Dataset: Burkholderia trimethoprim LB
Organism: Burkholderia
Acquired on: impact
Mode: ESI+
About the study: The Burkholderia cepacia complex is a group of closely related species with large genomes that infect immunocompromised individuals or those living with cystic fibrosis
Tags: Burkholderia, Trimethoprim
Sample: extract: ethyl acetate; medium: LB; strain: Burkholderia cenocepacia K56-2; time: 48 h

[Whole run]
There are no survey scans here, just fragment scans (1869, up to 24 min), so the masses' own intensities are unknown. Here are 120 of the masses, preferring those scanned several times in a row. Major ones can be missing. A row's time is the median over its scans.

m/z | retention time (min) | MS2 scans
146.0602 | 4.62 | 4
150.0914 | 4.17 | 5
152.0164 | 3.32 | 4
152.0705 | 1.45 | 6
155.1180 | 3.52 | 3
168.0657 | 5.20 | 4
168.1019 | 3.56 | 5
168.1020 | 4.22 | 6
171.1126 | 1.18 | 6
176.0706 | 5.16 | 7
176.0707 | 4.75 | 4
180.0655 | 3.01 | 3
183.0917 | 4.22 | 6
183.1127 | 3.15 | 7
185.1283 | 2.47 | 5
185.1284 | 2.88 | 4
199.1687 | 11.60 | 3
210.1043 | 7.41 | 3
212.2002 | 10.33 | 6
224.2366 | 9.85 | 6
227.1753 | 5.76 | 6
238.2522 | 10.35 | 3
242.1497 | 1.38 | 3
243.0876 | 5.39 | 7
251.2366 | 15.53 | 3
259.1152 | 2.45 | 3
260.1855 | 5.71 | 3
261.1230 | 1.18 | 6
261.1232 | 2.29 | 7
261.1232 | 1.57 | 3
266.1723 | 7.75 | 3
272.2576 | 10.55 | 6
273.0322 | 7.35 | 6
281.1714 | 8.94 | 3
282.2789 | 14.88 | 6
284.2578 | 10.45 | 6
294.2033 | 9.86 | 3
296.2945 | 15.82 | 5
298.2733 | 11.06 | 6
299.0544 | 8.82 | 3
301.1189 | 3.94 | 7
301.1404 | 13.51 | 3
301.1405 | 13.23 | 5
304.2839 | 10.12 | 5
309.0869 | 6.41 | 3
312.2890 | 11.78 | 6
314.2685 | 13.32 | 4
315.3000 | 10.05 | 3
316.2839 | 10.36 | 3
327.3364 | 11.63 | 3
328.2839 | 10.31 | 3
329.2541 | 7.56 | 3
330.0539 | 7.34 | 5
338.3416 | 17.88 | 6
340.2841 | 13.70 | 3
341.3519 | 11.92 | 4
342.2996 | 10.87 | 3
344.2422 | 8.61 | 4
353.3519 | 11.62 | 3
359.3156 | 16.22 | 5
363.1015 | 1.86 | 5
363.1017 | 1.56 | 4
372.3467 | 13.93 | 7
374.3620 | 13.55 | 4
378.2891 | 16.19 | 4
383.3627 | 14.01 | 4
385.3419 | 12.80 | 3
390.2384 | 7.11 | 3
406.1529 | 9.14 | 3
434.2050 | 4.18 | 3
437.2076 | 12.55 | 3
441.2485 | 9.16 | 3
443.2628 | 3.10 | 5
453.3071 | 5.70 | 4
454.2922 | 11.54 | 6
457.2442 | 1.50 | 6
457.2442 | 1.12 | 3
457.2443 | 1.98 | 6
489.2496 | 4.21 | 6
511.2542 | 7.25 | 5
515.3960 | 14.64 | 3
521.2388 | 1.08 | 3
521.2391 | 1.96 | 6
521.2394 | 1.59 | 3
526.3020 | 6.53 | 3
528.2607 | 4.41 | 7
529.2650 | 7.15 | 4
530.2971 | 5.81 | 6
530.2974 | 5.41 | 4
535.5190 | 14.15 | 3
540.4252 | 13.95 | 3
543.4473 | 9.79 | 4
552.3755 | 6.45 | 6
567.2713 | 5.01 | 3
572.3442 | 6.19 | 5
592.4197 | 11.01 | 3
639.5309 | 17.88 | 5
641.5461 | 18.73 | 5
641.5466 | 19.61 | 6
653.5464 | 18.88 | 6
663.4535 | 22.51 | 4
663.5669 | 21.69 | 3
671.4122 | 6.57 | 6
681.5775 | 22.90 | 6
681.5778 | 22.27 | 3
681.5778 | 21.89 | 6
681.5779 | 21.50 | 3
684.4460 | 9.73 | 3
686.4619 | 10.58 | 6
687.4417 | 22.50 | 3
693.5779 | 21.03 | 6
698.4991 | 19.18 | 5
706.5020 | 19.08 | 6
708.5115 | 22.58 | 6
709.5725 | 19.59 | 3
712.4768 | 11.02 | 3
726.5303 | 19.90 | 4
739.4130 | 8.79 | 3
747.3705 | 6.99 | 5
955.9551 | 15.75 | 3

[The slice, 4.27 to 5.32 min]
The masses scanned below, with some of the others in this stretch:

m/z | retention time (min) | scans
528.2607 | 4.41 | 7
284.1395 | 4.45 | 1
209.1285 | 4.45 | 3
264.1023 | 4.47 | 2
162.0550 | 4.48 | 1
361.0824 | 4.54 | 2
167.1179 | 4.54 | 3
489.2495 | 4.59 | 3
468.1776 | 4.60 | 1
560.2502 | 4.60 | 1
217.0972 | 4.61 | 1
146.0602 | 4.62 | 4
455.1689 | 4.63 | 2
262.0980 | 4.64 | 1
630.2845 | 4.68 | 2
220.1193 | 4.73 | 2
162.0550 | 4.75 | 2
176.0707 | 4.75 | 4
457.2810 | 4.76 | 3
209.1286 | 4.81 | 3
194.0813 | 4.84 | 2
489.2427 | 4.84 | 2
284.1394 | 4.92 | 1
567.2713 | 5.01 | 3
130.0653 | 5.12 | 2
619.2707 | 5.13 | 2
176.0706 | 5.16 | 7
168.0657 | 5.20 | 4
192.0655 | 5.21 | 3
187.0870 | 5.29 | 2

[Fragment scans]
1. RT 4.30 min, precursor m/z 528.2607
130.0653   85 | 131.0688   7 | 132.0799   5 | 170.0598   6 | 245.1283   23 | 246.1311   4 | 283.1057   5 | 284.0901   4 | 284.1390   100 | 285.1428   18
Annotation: The ion is C30H34N5O4+. Class: Carboxylic acids and derivatives.
Peak formulas, by exact mass:
284.1390 C16H18N3O2+
245.1283 C14H17N2O2+
170.0598 C11H8NO+
132.0799 C9H10N+
130.0653 C9H8N+

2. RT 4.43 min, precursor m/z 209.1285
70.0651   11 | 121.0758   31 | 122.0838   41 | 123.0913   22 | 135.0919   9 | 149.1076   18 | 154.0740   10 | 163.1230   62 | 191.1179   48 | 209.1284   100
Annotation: Ion formula probably C11H17N2O2+. A better scan would help confirm this.
Peak formulas, by exact mass:
209.1284 precursor
191.1179 C11H15N2O+ loss of H2O
163.1230 C10H15N2+ loss of CH2O2
154.0740 C7H10N2O2+•
149.1076 C9H13N2+ loss of C2H4O2
135.0919 C8H11N2+ loss of C3H6O2
123.0913 C7H11N2+ loss of C4H6O2
122.0838 C7H10N2+•
121.0758 C7H9N2+ loss of C4H8O2
70.0651 C4H8N+ loss of C7H9NO2

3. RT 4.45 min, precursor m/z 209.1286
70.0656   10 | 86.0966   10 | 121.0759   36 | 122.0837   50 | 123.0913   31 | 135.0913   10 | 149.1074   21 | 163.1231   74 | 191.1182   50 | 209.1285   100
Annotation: Ion formula probably C11H17N2O2+. A better scan would help confirm this.
Peak formulas, by exact mass:
209.1285 precursor
191.1182 C11H15N2O+ loss of H2O
163.1231 C10H15N2+ loss of CH2O2
149.1074 C9H13N2+ loss of C2H4O2
135.0913 C8H11N2+ loss of C3H6O2
123.0913 C7H11N2+ loss of C4H6O2
122.0837 C7H10N2+•
121.0759 C7H9N2+ loss of C4H8O2
86.0966 C5H12N+ loss of C6H5NO2
70.0656 C4H8N+ loss of C7H9NO2

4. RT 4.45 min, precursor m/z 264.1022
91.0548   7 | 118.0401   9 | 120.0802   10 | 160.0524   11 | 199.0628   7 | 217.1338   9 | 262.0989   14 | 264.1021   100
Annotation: Ion formula probably C17H14NO2+. A better scan would help confirm this.

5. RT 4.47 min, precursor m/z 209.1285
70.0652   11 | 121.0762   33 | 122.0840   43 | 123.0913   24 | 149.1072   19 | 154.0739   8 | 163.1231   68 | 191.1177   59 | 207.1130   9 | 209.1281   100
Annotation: The ion is C11H17N2O2+. A better scan would help confirm this.
Peak formulas, by exact mass:
209.1281 precursor
191.1177 C11H15N2O+ loss of H2O
163.1231 C10H15N2+ loss of CH2O2
154.0739 C7H10N2O2+•
149.1072 C9H13N2+ loss of C2H4O2
123.0913 C7H11N2+ loss of C4H6O2
122.0840 C7H10N2+•
121.0762 C7H9N2+ loss of C4H8O2
70.0652 C4H8N+ loss of C7H9NO2

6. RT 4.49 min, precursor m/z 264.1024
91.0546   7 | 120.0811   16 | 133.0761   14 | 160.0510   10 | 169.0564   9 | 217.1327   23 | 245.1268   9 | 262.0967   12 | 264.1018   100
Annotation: Ion formula probably C17H14NO2+. A better scan would help confirm this.

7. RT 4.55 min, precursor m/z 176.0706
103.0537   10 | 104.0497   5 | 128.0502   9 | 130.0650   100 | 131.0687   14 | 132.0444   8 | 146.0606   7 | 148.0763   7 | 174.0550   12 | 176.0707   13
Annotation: [M+H]+ of C10H9NO2; best candidate, uncertain: Indole-3-acetic acid, O=C(O)Cc1c[nH]c2ccccc12. Class: Indoles and derivatives.
Structure candidates for C10H9NO2 [M+H]+, most likely first:
Indole-3-acetic acid, O=C(O)Cc1c[nH]c2ccccc12 (0.68)
something else (0.32)
Peak formulas, by exact mass:
176.0707 precursor
148.0763 C9H10NO+ loss of CO
146.0606 C9H8NO+ loss of CH2O
132.0444 C8H6NO+ loss of C2H4O
130.0650 C9H8N+ loss of CH2O2
128.0502 C9H6N+ loss of CH4O2
104.0497 C7H6N+ loss of C3H4O2
103.0537 C8H7+ loss of C2H3NO2

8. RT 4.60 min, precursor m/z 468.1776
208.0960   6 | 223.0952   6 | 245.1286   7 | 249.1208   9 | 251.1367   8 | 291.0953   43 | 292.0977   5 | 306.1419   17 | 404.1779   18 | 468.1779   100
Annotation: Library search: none. Tentative formulas, best first: C19H31N3NaO7S+ 0.08.

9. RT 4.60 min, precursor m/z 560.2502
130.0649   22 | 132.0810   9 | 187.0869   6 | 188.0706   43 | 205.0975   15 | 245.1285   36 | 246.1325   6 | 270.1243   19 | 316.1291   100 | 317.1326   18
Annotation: Ion C30H34N5O6+, likely [M+H]+ of C30H33N5O6; structure open. Class: Carboxylic acids and derivatives.
Peak formulas, by exact mass:
316.1291 C16H18N3O4+
270.1243 C15H16N3O2+
245.1285 C14H17N2O2+
205.0975 C11H13N2O2+
188.0706 C11H10NO2+
187.0869 C11H11N2O+
132.0810 C9H10N+
130.0649 C9H8N+

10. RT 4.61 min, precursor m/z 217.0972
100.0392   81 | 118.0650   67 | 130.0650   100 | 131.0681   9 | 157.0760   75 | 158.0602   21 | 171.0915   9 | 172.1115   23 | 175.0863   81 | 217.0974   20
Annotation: [M+H]+ of C12H12N2O2, probably N-Acetyl-beta-oxotryptamine, CC(=O)NCC(=O)c1c[nH]c2ccccc12. Class: Indoles and derivatives.
Structure candidates for C12H12N2O2 [M+H]+, most likely first:
N-Acetyl-beta-oxotryptamine, CC(=O)NCC(=O)c1c[nH]c2ccccc12 (0.71)
N-[(1S)-1-(1H-indol-3-yl)-2-oxoethyl]acetamide, CC(=O)NC(C=O)c1c[nH]c2ccccc12 (0.04)
something else (0.25)
Peak formulas, by exact mass:
217.0974 precursor
175.0863 C10H11N2O+ loss of C2H2O
171.0915 C11H11N2+ loss of CH2O2
158.0602 C10H8NO+ loss of C2H5NO
157.0760 C10H9N2+ loss of C2H4O2
130.0650 C9H8N+ indolylmethyl (quinolinium)
118.0650 C8H8N+ loss of C4H5NO2
100.0392 C4H6NO2+ loss of C8H7N

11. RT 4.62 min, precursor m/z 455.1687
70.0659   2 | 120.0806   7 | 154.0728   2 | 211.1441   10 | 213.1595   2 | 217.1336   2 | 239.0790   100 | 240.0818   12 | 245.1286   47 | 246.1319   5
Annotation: Elutes with scan 10, and together they fit one molecule, C12H12N2O2, as [M+H]+ there and [2M+Na]+ here. So this ion is probably C24H24N4NaO4+.
Peak formulas, by exact mass:
239.0790 C12H12N2NaO2+
120.0806 C8H10N+

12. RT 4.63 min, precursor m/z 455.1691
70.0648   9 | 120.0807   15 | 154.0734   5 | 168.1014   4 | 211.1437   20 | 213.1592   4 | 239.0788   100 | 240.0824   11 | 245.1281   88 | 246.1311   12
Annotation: Elutes with scan 10, and the two masses fit one molecule, C12H12N2O2, as [M+H]+ there and [2M+Na]+ here. So this ion is probably C24H24N4NaO4+.
Peak formulas, by exact mass:
245.1281 C14H17N2O2+
120.0807 C8H10N+
70.0648 C4H8N+

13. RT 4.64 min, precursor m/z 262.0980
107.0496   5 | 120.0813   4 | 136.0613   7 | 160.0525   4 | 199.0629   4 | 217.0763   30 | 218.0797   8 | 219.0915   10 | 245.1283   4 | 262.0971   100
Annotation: Ion C16H12N3O+, likely [M+H]+ of C16H11N3O; structure open.
Structure candidates for C16H11N3O [M+H]+, most likely first:
10H-indolo[3,2-b]quinoline-11-carboxamide, NC(=O)c1c2ccccc2nc2c1[nH]c1ccccc12 (0.49)
5-cyanobenzo[b][1]benzazepine-11-carboxamide, N#CC1=Cc2ccccc2N(C(N)=O)c2ccccc21 (0.03)
something else (0.48)
Peak formulas, by exact mass:
262.0971 precursor
219.0915 C15H11N2+ loss of HNCO
217.0763 C15H9N2+ loss of CH3NO
107.0496 C7H7O+ loss of C9H5N3

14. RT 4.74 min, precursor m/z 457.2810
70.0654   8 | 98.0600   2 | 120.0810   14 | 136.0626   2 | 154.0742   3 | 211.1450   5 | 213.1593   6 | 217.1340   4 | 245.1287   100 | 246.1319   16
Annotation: Ion formula probably C25H37N4O4+. This ion alone may not settle the call.
Peak formulas, by exact mass:
245.1287 C14H17N2O2+
213.1593 C11H21N2O2+
211.1450 C11H19N2O2+
120.0810 C8H10N+
70.0654 C4H8N+

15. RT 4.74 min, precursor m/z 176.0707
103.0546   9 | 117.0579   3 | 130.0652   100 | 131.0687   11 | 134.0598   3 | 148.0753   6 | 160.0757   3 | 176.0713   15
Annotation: [M+H]+ of C10H9NO2, probably Indole-3-acetic acid, O=C(O)Cc1c[nH]c2ccccc12. Class: Indoles and derivatives.
Structure candidates for C10H9NO2 [M+H]+, most likely first:
Indole-3-acetic acid, O=C(O)Cc1c[nH]c2ccccc12 (0.71)
something else (0.29)
Peak formulas, by exact mass:
176.0713 precursor
148.0753 C9H10NO+ loss of CO
130.0652 C9H8N+ indolylmethyl (quinolinium)
103.0546 C8H7+ loss of C2H3NO2

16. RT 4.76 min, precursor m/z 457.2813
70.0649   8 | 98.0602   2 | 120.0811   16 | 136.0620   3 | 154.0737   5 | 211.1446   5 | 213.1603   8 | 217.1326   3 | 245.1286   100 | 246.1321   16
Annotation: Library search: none. No confident formula. Small ions: 120.0811 C8H10N+, 70.0649 C4H8N+. Commonly read as 120.0811 (phenylalanine immonium), though other structures fit.

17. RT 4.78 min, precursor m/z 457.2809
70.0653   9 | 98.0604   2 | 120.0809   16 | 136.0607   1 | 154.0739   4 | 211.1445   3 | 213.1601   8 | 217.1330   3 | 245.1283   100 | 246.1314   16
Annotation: Ion formula probably C25H37N4O4+. This ion alone may not settle the call.
Peak formulas, by exact mass:
245.1283 C14H17N2O2+
213.1601 C11H21N2O2+
120.0809 C8H10N+
70.0653 C4H8N+

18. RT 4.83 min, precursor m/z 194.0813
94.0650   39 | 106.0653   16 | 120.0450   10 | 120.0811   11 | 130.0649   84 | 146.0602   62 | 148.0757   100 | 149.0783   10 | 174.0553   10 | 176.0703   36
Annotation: [M+H]+ of C10H11NO3; best candidate, uncertain: 4-(2-aminophenyl)-4-oxobutanoic acid, Nc1ccccc1C(=O)CCC(=O)O.
Structure candidates for C10H11NO3 [M+H]+, most likely first:
4-(2-aminophenyl)-4-oxobutanoic acid, Nc1ccccc1C(=O)CCC(=O)O (0.53)
something else (0.47)
Peak formulas, by exact mass:
176.0703 C10H10NO2+ loss of H2O
148.0757 C9H10NO+ loss of CH2O2
146.0602 C9H8NO+ loss of CH4O2
130.0649 C9H8N+ loss of CH2O2 + H2O
120.0811 C8H10N+ loss of C2H2O3
120.0450 C7H6NO+ loss of C3H6O2
106.0653 C7H8N+ loss of C3H4O3
94.0650 C6H8N+ loss of C4H4O3

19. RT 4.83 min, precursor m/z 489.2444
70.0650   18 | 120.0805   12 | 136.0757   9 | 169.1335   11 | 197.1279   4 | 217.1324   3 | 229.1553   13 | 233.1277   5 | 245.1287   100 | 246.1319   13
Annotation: Possibly a dimer of the ion at 245.1287. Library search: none. Tentative formulas, best first: C22H37N2O10+ 0.24. Small ions: 120.0805 C8H10N+, 70.0650 C4H8N+. Commonly read as 70.0650 (proline immonium), though other structures fit.

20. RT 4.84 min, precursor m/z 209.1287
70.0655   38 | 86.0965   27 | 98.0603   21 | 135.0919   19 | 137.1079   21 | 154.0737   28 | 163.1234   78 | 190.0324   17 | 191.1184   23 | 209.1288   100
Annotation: The ion is C11H17N2O2+.
Peak formulas, by exact mass:
209.1288 precursor
191.1184 C11H15N2O+ loss of H2O
163.1234 C10H15N2+ loss of CH2O2
154.0737 C7H10N2O2+•
137.1079 C8H13N2+ loss of C3H4O2
135.0919 C8H11N2+ loss of C3H6O2
98.0603 C5H8NO+ loss of C6H9NO
86.0965 C5H12N+ loss of C6H5NO2
70.0655 C4H8N+ loss of C7H9NO2

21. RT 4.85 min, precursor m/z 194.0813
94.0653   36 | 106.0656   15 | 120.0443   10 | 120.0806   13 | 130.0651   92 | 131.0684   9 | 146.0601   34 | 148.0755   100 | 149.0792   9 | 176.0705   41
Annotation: [M+H]+ of C10H11NO3; best candidate, uncertain: 4-(2-aminophenyl)-4-oxobutanoic acid, Nc1ccccc1C(=O)CCC(=O)O.
Structure candidates for C10H11NO3 [M+H]+, most likely first:
4-(2-aminophenyl)-4-oxobutanoic acid, Nc1ccccc1C(=O)CCC(=O)O (0.53)
something else (0.47)
Peak formulas, by exact mass:
176.0705 C10H10NO2+ loss of H2O
148.0755 C9H10NO+ loss of CH2O2
146.0601 C9H8NO+ loss of CH4O2
130.0651 C9H8N+ loss of CH2O2 + H2O
120.0806 C8H10N+ loss of C2H2O3
120.0443 C7H6NO+ loss of C3H6O2
106.0656 C7H8N+ loss of C3H4O3
94.0653 C6H8N+ loss of C4H4O3

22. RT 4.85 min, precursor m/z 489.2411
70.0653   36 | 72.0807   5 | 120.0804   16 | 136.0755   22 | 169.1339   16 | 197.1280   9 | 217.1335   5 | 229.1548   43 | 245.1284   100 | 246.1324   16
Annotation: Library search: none. Tentative formulas, best first: C26H37N2O5S+ 0.23. Small ions: 169.1339 C9H17N2O+, 120.0804 C8H10N+, 72.0807 C4H10N+, 70.0653 C4H8N+. Commonly read as 120.0804 (phenylalanine immonium), 70.0653 (proline immonium), though other structures fit.

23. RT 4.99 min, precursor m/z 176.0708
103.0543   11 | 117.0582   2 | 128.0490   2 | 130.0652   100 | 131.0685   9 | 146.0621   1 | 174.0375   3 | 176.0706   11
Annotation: [M+H]+ of C10H9NO2, probably Indole-3-acetic acid, O=C(O)Cc1c[nH]c2ccccc12. Class: Indoles and derivatives.
Structure candidates for C10H9NO2 [M+H]+, most likely first:
Indole-3-acetic acid, O=C(O)Cc1c[nH]c2ccccc12 (0.71)
something else (0.29)
Peak formulas, by exact mass:
176.0706 precursor
130.0652 C9H8N+ indolylmethyl (quinolinium)
103.0543 C8H7+ loss of C2H3NO2

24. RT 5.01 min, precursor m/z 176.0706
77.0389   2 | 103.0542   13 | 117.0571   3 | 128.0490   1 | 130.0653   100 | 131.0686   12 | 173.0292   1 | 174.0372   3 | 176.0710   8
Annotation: [M+H]+ of C10H9NO2, probably Indole-3-acetic acid, O=C(O)Cc1c[nH]c2ccccc12. Class: Indoles and derivatives.
Structure candidates for C10H9NO2 [M+H]+, most likely first:
Indole-3-acetic acid, O=C(O)Cc1c[nH]c2ccccc12 (0.71)
something else (0.29)
Peak formulas, by exact mass:
176.0710 precursor
130.0653 C9H8N+ indolylmethyl (quinolinium)
103.0542 C8H7+ loss of C2H3NO2

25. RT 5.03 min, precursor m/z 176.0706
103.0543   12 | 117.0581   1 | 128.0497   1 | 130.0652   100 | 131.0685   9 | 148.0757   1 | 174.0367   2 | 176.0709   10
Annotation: [M+H]+ of C10H9NO2, probably Indole-3-acetic acid, O=C(O)Cc1c[nH]c2ccccc12. Class: Indoles and derivatives.
Structure candidates for C10H9NO2 [M+H]+, most likely first:
Indole-3-acetic acid, O=C(O)Cc1c[nH]c2ccccc12 (0.71)
something else (0.29)
Peak formulas, by exact mass:
176.0709 precursor
130.0652 C9H8N+ indolylmethyl (quinolinium)
103.0543 C8H7+ loss of C2H3NO2

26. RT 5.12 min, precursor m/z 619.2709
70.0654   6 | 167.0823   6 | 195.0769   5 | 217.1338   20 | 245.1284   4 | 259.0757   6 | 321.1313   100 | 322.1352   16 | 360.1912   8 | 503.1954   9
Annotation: Ion formula probably C30H44NaO12+. A better scan would help confirm this.
Peak formulas, by exact mass:
259.0757 C18H11O2+
195.0769 C12H12NaO+

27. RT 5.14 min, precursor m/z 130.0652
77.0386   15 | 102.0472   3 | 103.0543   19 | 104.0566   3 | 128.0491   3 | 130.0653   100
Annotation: The ion is C9H8N+.
Peak formulas, by exact mass:
130.0653 precursor
103.0543 C8H7+ loss of HCN
102.0472 C8H6+•
77.0386 C6H5+ loss of C3H3N

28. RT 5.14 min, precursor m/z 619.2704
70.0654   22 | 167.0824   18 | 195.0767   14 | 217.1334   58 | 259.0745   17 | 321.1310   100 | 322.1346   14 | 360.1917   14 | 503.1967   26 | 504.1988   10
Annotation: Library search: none. No confident formula. Small ions: 70.0654 C4H8N+. Commonly read as 70.0654 (proline immonium), though other structures fit.

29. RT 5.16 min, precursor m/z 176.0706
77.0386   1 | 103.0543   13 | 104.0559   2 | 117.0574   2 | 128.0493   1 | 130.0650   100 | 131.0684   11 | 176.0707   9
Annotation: [M+H]+ of C10H9NO2, probably Indole-3-acetic acid, O=C(O)Cc1c[nH]c2ccccc12. Class: Indoles and derivatives.
Structure candidates for C10H9NO2 [M+H]+, most likely first:
Indole-3-acetic acid, O=C(O)Cc1c[nH]c2ccccc12 (0.71)
something else (0.29)
Peak formulas, by exact mass:
176.0707 precursor
130.0650 C9H8N+ indolylmethyl (quinolinium)
103.0543 C8H7+ loss of C2H3NO2

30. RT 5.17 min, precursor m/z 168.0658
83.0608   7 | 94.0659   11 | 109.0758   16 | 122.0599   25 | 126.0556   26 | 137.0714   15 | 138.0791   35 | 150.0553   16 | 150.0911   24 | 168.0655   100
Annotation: Ion C8H10NO3+, likely [M+H]+ of C8H9NO3; structure open.

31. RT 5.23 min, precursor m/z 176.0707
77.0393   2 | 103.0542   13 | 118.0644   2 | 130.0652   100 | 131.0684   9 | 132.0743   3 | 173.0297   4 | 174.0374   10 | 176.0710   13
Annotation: [M+H]+ of C10H9NO2, probably Indole-3-acetic acid, O=C(O)Cc1c[nH]c2ccccc12. Class: Indoles and derivatives.
Structure candidates for C10H9NO2 [M+H]+, most likely first:
Indole-3-acetic acid, O=C(O)Cc1c[nH]c2ccccc12 (0.70)
something else (0.30)
Peak formulas, by exact mass:
176.0710 precursor
130.0652 C9H8N+ indolylmethyl (quinolinium)
103.0542 C8H7+ loss of C2H3NO2

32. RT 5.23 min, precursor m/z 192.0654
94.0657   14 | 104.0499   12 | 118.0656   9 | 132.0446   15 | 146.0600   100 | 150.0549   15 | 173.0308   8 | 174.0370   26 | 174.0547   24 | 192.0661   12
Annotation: Tentative: (2-oxo-2,3-dihydro-1H-indol-3-yl)acetic acid (C10H9NO3, [M+H]+), O=C(O)CC1C(=O)Nc2ccccc21, or a close isomer. Belongs to Organoheterocyclic compounds > Indoles and derivatives.
Peak formulas, by exact mass:
192.0661 precursor
174.0547 C10H8NO2+ loss of H2O
146.0600 C9H8NO+ loss of CH2O2
132.0446 C8H6NO+ loss of C2H4O2
118.0656 C8H8N+ loss of C2H2O3
104.0499 C7H6N+ loss of C3H4O3

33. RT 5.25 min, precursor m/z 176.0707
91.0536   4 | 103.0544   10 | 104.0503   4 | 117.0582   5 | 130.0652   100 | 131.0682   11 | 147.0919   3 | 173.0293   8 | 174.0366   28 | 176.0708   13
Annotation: [M+H]+ of C10H9NO2; best candidate, uncertain: Indole-3-acetic acid, O=C(O)Cc1c[nH]c2ccccc12. Class: Indoles and derivatives.
Structure candidates for C10H9NO2 [M+H]+, most likely first:
Indole-3-acetic acid, O=C(O)Cc1c[nH]c2ccccc12 (0.68)
something else (0.32)
Peak formulas, by exact mass:
176.0708 precursor
130.0652 C9H8N+ loss of CH2O2
104.0503 C7H6N+ loss of C3H4O2
103.0544 C8H7+ loss of C2H3NO2

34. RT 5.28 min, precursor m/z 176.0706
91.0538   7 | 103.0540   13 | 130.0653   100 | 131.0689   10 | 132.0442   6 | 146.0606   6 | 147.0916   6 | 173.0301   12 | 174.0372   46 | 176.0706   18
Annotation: [M+H]+ of C10H9NO2; best candidate, uncertain: Indole-3-acetic acid, O=C(O)Cc1c[nH]c2ccccc12. Class: Indoles and derivatives.
Structure candidates for C10H9NO2 [M+H]+, most likely first:
Indole-3-acetic acid, O=C(O)Cc1c[nH]c2ccccc12 (0.67)
something else (0.33)
Peak formulas, by exact mass:
176.0706 precursor
146.0606 C9H8NO+ loss of CH2O
132.0442 C8H6NO+ loss of C2H4O
130.0653 C9H8N+ loss of CH2O2
103.0540 C8H7+ loss of C2H3NO2
91.0538 C7H7+ loss of C3H3NO2

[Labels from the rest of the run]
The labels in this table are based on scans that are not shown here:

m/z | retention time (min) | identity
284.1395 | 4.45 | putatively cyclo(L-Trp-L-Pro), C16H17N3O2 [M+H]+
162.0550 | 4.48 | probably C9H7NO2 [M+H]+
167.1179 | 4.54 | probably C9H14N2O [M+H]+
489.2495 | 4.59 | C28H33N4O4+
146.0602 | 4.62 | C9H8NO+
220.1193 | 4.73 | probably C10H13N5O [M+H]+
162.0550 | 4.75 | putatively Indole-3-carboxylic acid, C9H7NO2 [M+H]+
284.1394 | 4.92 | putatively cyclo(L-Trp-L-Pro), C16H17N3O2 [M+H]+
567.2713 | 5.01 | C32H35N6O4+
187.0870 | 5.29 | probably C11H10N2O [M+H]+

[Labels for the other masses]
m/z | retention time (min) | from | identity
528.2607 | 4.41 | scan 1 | C30H34N5O4+
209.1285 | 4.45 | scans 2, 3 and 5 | tentatively C11H17N2O2+
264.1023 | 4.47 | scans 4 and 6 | tentatively C17H14NO2+
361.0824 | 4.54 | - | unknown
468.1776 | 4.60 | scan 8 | unknown
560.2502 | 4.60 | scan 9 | probably C30H33N5O6 [M+H]+
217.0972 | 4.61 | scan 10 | likely N-Acetyl-beta-oxotryptamine, C12H12N2O2 [M+H]+
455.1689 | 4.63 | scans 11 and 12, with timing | probably [2M+Na]+ of the molecule that gives 217.0972 (likely N-Acetyl-beta-oxotryptamine)
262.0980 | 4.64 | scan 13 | probably C16H11N3O [M+H]+
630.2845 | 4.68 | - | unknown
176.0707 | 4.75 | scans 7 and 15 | likely Indole-3-acetic acid, C10H9NO2 [M+H]+
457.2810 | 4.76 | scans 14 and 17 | tentatively C25H37N4O4+
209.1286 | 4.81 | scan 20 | C11H17N2O2+
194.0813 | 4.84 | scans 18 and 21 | tentatively 4-(2-aminophenyl)-4-oxobutanoic acid, C10H11NO3 [M+H]+
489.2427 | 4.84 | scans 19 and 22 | unknown
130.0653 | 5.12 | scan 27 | C9H8N+
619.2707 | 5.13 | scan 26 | tentatively C30H44NaO12+
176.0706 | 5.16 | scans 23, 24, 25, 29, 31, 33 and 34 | likely Indole-3-acetic acid, C10H9NO2 [M+H]+
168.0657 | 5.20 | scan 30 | probably C8H9NO3 [M+H]+
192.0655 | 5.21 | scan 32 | tentatively (2-oxo-2,3-dihydro-1H-indol-3-yl)acetic acid or an isomer, C10H9NO3 [M+H]+

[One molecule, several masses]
- At 4.61 min, 2 masses probably come from one molecule, likely N-Acetyl-beta-oxotryptamine (C12H12N2O2): 217.0972 [M+H]+ and 455.1689 [2M+Na]+.